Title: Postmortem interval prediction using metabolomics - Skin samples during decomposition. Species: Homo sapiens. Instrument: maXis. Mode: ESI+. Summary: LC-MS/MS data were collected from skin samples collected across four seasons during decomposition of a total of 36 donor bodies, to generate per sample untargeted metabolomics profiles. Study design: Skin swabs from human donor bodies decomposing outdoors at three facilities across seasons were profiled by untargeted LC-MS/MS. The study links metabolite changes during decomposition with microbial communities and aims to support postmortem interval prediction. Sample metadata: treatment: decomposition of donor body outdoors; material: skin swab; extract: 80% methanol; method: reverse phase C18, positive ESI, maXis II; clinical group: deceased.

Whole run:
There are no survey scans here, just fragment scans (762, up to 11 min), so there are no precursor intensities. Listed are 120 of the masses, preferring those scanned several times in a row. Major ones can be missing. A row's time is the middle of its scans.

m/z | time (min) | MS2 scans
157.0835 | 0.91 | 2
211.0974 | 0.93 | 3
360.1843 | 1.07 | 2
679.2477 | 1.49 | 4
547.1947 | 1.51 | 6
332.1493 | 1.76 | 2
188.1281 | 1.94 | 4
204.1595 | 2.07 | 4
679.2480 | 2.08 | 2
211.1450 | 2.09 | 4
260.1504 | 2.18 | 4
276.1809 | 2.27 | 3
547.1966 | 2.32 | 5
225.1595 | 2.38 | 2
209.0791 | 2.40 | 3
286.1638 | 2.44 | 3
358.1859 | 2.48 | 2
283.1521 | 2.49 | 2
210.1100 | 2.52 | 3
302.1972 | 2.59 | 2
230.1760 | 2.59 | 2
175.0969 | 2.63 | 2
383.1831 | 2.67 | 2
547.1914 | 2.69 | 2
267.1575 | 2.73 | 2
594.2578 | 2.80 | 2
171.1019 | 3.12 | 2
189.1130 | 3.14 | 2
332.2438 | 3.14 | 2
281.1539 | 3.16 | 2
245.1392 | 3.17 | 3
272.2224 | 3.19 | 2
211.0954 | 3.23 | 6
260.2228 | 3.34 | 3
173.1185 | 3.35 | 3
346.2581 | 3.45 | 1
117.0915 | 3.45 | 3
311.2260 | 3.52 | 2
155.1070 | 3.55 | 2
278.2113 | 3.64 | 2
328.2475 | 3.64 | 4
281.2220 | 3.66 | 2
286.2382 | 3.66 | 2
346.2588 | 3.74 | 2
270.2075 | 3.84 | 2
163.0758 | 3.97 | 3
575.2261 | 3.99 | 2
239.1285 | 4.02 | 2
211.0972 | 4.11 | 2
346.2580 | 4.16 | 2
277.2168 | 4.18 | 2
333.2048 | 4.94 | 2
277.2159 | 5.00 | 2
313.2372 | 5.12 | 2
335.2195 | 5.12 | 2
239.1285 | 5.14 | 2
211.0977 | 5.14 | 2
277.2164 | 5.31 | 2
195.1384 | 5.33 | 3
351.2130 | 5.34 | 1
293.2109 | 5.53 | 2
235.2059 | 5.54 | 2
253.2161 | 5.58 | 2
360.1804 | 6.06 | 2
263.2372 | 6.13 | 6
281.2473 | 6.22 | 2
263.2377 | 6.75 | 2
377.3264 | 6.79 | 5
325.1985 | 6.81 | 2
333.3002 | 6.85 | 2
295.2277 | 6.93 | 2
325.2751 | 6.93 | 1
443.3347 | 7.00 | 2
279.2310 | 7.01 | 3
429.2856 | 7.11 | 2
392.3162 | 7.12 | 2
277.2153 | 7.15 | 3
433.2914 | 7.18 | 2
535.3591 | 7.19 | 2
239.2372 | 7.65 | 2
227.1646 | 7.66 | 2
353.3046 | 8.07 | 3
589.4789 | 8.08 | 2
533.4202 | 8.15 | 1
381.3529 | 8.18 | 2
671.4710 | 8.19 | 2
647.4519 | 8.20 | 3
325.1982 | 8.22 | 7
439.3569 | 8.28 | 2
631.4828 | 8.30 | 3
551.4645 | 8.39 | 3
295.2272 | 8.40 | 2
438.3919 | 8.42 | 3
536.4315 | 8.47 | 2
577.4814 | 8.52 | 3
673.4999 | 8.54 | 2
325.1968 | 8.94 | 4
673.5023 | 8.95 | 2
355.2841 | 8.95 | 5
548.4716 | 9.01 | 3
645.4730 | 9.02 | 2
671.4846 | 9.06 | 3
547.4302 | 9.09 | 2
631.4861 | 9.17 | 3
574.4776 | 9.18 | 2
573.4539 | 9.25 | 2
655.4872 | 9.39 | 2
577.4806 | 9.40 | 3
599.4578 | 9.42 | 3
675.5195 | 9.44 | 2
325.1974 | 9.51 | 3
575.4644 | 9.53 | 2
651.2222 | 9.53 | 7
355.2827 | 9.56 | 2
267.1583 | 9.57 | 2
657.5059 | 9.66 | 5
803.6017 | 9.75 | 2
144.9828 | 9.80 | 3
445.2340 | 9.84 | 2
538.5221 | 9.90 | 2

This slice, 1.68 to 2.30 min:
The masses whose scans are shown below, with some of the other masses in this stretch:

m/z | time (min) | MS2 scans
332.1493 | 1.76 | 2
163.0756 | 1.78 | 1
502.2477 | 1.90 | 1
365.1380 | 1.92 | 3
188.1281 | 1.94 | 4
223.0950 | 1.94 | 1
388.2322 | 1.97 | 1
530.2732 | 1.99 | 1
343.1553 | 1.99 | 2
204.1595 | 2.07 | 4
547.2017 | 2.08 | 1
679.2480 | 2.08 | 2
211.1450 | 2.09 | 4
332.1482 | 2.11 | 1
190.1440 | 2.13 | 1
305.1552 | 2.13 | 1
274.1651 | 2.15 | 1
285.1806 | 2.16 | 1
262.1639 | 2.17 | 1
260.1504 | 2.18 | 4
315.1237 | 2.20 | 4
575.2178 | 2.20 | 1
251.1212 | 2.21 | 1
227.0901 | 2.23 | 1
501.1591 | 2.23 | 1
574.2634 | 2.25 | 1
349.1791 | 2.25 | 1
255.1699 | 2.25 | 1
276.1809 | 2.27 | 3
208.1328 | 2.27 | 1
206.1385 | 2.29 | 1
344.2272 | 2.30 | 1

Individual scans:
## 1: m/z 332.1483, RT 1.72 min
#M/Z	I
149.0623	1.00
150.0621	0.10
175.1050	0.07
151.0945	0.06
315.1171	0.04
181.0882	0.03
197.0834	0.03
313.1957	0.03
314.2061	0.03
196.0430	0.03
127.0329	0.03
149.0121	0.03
The ion is C18H22NO5+. This scan alone may not settle the call. Some main peaks are unassigned, so the spectrum may be mixed.

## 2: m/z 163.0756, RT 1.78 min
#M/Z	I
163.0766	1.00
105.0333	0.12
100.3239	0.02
The ion is C10H11O2+. This scan alone may not settle the call. Confidence 0.94.
Annotated peaks:
- 163.0766: precursor
- 105.0333: C7H5O+ loss of C3H6O
Structure candidates, most likely first:
- Allyl benzoate, C=CCOC(=O)c1ccccc1 as [M+H]+: 13%
- Benzoylacetone, CC(=O)CC(=O)c1ccccc1 as [M+H]+: 5%
- 2-phenyl-1,3-dioxan-2-ol, OC1(c2ccccc2)OCCCO1 as [M+H-H2O]+: 3%
- something else: 79%

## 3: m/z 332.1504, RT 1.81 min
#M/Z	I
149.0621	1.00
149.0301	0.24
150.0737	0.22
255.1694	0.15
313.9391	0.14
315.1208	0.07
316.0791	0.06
Best ion formula, uncertain: C18H22NO5+. This scan alone may not settle the call. Some main peaks are unassigned, so the spectrum may be mixed.

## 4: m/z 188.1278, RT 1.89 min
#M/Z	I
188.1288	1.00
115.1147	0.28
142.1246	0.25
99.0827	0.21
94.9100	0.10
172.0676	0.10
Best ion formula, uncertain: C9H18NO3+.

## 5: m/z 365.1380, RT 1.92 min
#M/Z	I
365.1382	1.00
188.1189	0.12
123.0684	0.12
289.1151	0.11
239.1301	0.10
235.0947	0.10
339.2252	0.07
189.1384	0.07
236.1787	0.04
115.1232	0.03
Best ion formula, uncertain: C20H22NaO5+. This ion alone may not settle the call.

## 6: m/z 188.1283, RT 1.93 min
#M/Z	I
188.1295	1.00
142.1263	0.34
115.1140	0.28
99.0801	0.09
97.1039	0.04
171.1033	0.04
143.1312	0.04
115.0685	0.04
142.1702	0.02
The ion is C9H18NO3+. This scan alone may not settle the call.

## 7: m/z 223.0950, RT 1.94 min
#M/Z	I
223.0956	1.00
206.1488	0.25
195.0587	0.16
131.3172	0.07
Best ion formula, uncertain: C10H16NaO4+. This scan alone may not settle the call.

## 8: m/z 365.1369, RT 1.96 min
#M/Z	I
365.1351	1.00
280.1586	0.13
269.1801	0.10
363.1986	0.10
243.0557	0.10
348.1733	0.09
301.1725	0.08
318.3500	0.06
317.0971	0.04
The ion is C20H22NaO5+. This ion alone may not settle the call.

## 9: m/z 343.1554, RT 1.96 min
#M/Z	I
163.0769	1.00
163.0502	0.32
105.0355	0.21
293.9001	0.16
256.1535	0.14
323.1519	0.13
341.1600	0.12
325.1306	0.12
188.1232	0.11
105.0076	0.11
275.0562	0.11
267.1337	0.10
The ion is C20H23O5+. This scan alone may not settle the call. Some main peaks are unassigned, so the spectrum may be mixed.

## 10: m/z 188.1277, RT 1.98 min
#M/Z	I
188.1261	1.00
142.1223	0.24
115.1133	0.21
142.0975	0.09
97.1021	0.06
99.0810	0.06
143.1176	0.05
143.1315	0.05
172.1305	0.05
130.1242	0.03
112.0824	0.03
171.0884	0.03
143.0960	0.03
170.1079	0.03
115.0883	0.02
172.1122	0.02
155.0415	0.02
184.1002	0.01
[M+H]+ of C9H17NO3; best candidate, uncertain: 2-amino-4-oxononanoic acid, CCCCCC(=O)CC(N)C(=O)O. Confidence 0.59.
Annotated peaks:
- 188.1261: precursor
- 142.1223: C8H16NO+ loss of CH2O2
- 130.1242: C7H16NO+ loss of C2H2O2
- 115.1133: C7H15O+ loss of C2H3NO2
- 99.0810: C6H11O+ loss of C3H7NO2
- 97.1021: C7H13+ loss of C2H5NO3
Structure candidates for C9H17NO3 [M+H]+, most likely first:
- 2-amino-4-oxononanoic acid, CCCCCC(=O)CC(N)C(=O)O: 59%
- something else: 41%

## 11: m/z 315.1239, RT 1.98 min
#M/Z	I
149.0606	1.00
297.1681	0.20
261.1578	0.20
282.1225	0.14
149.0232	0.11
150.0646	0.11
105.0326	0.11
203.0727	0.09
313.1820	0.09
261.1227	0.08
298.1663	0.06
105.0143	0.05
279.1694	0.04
[M+H]+ of C18H18O5; best candidate, uncertain: Diethylene glycol dibenzoate, O=C(OCCOCCOC(=O)c1ccccc1)c1ccccc1. Confidence 0.56.
Annotated peaks:
- 149.0606: C9H9O2+
- 149.0232: C8H5O3+
- 105.0326: C7H5O+
Structure candidates for C18H18O5 [M+H]+, most likely first:
- Diethylene glycol dibenzoate, O=C(OCCOCCOC(=O)c1ccccc1)c1ccccc1: 56%
- something else: 44%

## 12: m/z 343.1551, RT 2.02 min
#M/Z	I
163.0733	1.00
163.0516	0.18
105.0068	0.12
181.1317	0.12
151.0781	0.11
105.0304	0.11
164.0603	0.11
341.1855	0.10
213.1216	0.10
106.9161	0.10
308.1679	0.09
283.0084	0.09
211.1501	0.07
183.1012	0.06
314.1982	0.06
The ion is C20H23O5+. This scan alone may not settle the call. Some main peaks are unassigned, so the spectrum may be mixed.

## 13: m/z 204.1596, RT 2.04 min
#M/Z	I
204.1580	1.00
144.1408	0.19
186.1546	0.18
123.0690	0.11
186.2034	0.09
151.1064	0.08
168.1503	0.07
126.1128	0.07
Best ion formula, uncertain: C10H22NO3+. This scan alone may not settle the call.

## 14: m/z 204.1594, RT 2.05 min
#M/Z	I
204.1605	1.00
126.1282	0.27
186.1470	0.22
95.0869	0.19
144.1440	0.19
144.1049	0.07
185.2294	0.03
Ion C10H22NO3+, likely [M+H]+ of C10H21NO3; structure open. Confidence 0.83.
Annotated peaks:
- 204.1605: precursor
- 186.1470: C10H20NO2+ loss of H2O
- 126.1282: C8H16N+ loss of C2H6O3
- 95.0869: C7H11+

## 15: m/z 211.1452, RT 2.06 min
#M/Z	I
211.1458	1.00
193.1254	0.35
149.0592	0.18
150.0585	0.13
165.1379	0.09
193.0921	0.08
Best ion formula, uncertain: C11H19N2O2+. This scan alone may not settle the call.

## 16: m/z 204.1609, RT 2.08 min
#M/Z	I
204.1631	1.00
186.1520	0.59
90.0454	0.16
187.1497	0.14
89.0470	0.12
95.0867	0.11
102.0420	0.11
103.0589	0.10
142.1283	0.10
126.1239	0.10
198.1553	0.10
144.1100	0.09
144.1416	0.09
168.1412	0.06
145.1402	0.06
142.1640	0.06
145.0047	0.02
Neutral losses: H2O to 186.1520, 2 H2O to 168.1412, C2H4O2 to 144.1416. No confident formula. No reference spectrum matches.

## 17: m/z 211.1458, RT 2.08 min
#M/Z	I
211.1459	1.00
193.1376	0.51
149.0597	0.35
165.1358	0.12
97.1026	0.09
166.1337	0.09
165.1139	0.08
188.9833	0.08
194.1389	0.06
Best ion formula, uncertain: C11H19N2O2+. This scan alone may not settle the call.

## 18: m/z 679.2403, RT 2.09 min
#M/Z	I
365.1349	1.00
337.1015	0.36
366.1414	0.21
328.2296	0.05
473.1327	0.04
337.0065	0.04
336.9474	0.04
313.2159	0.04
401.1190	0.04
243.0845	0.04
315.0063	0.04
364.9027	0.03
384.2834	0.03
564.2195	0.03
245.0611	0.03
Best ion formula, uncertain: C35H35N8O5S+. This scan alone may not settle the call. Confidence 0.65.
Structure candidates for C35H34N8O5S [M+H]+, most likely first:
- [C-]#[N+]C(=Cc1cc2c(s1)-c1ccc(N(C)CCOC(=O)NCc3ccc(COc4nc(N)nc5nc[nH]c45)cc3)cc1C2(C)C)C(=O)OC: 24%
- COC(=O)C(C#N)=Cc1cc2c(s1)-c1ccc(N(C)CCOC(=O)NCc3ccc(COc4nc(N)nc5nc[nH]c45)cc3)cc1C2(C)C: 7%
- something else: 69%

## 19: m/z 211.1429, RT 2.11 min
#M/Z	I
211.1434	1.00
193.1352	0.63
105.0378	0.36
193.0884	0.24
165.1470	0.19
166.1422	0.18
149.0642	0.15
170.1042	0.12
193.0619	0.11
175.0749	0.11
The ion is C11H19N2O2+. This scan alone may not settle the call.

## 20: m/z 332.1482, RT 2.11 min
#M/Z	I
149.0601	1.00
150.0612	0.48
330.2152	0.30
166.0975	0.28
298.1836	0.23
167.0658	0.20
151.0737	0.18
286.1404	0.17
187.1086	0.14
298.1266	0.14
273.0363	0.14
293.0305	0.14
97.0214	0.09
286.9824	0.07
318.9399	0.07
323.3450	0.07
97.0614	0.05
Best ion formula, uncertain: C18H22NO5+.

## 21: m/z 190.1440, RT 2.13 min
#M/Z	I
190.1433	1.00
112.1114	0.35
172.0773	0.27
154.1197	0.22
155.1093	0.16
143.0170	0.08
Best ion formula, uncertain: C9H20NO3+.

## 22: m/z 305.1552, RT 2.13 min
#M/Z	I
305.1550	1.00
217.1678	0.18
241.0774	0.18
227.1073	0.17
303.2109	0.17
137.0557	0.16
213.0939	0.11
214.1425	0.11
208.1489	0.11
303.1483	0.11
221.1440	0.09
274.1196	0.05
The ion is C12H26NaO7+. This ion alone may not settle the call.

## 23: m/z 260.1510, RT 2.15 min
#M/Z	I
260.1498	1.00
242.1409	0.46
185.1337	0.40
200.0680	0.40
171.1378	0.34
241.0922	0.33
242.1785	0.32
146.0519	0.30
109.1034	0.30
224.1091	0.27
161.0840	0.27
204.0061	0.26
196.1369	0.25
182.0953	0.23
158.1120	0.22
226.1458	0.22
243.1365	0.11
Best ion formula, uncertain: C12H22NO5+. This scan alone may not settle the call.

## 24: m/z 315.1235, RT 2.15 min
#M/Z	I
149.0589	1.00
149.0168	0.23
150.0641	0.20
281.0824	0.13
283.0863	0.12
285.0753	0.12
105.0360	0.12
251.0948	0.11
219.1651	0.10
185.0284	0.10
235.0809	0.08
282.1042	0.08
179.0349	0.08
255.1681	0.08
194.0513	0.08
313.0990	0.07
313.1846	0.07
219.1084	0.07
[M+H]+ of C18H18O5; best candidate, uncertain: Diethylene glycol dibenzoate, O=C(OCCOCCOC(=O)c1ccccc1)c1ccccc1. Confidence 0.56.
Annotated peaks:
- 285.0753: C16H13O5+ loss of C2H6
- 281.0824: C17H13O4+
- 179.0349: C9H7O4+
- 149.0589: C9H9O2+
Structure candidates for C18H18O5 [M+H]+, most likely first:
- Diethylene glycol dibenzoate, O=C(OCCOCCOC(=O)c1ccccc1)c1ccccc1: 56%
- something else: 44%

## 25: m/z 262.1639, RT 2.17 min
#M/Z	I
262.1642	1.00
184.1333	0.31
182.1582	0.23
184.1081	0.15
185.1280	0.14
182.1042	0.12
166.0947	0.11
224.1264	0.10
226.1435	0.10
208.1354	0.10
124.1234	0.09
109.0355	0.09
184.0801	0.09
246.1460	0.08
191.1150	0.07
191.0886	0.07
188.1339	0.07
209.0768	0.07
Best ion formula, uncertain: C12H24NO5+. This scan alone may not settle the call.

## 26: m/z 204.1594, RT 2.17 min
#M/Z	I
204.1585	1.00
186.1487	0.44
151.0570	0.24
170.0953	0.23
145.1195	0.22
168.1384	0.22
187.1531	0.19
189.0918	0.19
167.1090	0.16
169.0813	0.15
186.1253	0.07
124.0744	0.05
Best ion formula, uncertain: C10H22NO3+.

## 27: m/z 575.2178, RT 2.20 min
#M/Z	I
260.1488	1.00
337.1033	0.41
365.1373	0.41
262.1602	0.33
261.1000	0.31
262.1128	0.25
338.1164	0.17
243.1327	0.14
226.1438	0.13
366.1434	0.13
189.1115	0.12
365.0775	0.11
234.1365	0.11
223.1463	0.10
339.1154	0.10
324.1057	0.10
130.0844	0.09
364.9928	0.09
Best ion formula, uncertain: C31H36NaO9+. This scan alone may not settle the call. Some main peaks are unassigned, so the spectrum may be mixed.

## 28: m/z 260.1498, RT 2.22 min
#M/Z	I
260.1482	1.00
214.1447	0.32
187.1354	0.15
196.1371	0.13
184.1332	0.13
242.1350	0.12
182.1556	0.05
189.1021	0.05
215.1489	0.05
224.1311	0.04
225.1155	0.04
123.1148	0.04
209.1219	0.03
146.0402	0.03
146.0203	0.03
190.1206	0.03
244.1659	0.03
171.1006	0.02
Best ion formula, uncertain: C12H22NO5+.

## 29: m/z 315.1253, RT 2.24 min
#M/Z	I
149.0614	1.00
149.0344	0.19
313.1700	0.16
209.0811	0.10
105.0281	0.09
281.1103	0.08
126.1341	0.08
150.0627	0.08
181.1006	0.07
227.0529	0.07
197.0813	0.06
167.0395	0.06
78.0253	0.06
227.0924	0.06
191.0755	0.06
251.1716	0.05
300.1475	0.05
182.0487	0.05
Ion C18H19O5+, likely [M+H]+ of C18H18O5; structure open. This scan alone may not settle the call. Confidence 0.73.
Annotated peaks:
- 227.0924: C11H15O5+ loss of C7H4
- 209.0811: C11H13O4+
- 197.0813: C10H13O4+
- 181.1006: C14H13+
- 149.0614: C9H9O2+
Structure candidates for C18H18O5 [M+H]+, most likely first:
- Diethylene glycol dibenzoate, O=C(OCCOCCOC(=O)c1ccccc1)c1ccccc1: 12%
- something else: 88%

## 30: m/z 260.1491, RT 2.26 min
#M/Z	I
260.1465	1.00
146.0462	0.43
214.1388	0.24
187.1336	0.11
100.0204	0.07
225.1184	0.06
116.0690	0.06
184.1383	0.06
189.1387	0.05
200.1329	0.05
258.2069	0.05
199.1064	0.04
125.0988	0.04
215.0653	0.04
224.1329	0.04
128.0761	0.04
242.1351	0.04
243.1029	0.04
The ion is C12H22NO5+. This scan alone may not settle the call.

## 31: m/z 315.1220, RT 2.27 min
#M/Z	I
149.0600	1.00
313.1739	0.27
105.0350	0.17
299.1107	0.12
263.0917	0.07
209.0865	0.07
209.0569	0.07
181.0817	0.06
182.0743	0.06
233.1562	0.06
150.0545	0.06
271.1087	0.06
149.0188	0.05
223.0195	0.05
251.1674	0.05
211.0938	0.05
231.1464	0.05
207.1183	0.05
[M+H]+ of C18H18O5; best candidate, uncertain: Diethylene glycol dibenzoate, O=C(OCCOCCOC(=O)c1ccccc1)c1ccccc1. Confidence 0.52.
Annotated peaks:
- 263.0917: C14H15O5+ loss of C4H4
- 207.1183: C16H15+
- 149.0600: C9H9O2+
- 105.0350: C7H5O+
Structure candidates for C18H18O5 [M+H]+, most likely first:
- Diethylene glycol dibenzoate, O=C(OCCOCCOC(=O)c1ccccc1)c1ccccc1: 52%
- something else: 48%

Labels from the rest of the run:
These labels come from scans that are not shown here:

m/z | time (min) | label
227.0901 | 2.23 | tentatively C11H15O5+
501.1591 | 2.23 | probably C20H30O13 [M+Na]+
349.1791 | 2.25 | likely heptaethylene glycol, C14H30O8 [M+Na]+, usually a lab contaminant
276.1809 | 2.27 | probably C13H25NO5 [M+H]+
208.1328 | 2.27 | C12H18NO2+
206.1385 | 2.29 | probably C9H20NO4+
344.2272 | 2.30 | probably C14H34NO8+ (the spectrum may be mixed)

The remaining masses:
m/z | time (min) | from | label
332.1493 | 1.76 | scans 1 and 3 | probably C18H22NO5+ (the spectrum may be mixed)
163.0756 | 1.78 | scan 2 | probably C10H11O2+
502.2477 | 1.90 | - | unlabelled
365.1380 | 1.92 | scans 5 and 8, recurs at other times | tentatively C20H22NaO5+ (perhaps background, or a peak's tail)
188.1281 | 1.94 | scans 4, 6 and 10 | tentatively 2-amino-4-oxononanoic acid, C9H17NO3 [M+H]+
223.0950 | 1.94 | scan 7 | tentatively C10H16NaO4+
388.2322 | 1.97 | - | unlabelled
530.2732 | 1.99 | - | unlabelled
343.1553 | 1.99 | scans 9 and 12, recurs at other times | probably C20H23O5+ (the spectrum may be mixed) (perhaps background, or a peak's tail)
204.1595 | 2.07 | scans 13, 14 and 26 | probably C10H21NO3 [M+H]+
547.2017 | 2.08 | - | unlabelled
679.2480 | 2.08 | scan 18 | tentatively C35H35N8O5S+
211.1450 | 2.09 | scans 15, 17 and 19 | tentatively C11H19N2O2+
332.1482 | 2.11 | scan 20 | tentatively C18H22NO5+
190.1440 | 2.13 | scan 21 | tentatively C9H20NO3+
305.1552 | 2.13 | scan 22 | probably C12H26NaO7+
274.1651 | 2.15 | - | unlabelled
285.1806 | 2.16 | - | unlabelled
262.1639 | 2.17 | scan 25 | tentatively C12H24NO5+
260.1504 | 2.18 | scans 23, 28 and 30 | tentatively C12H22NO5+
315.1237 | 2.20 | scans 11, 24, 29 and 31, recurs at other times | tentatively Diethylene glycol dibenzoate, C18H18O5 [M+H]+, usually a lab contaminant (perhaps background, or a peak's tail)
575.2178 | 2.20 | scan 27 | tentatively C31H36NaO9+ (the spectrum may be mixed)
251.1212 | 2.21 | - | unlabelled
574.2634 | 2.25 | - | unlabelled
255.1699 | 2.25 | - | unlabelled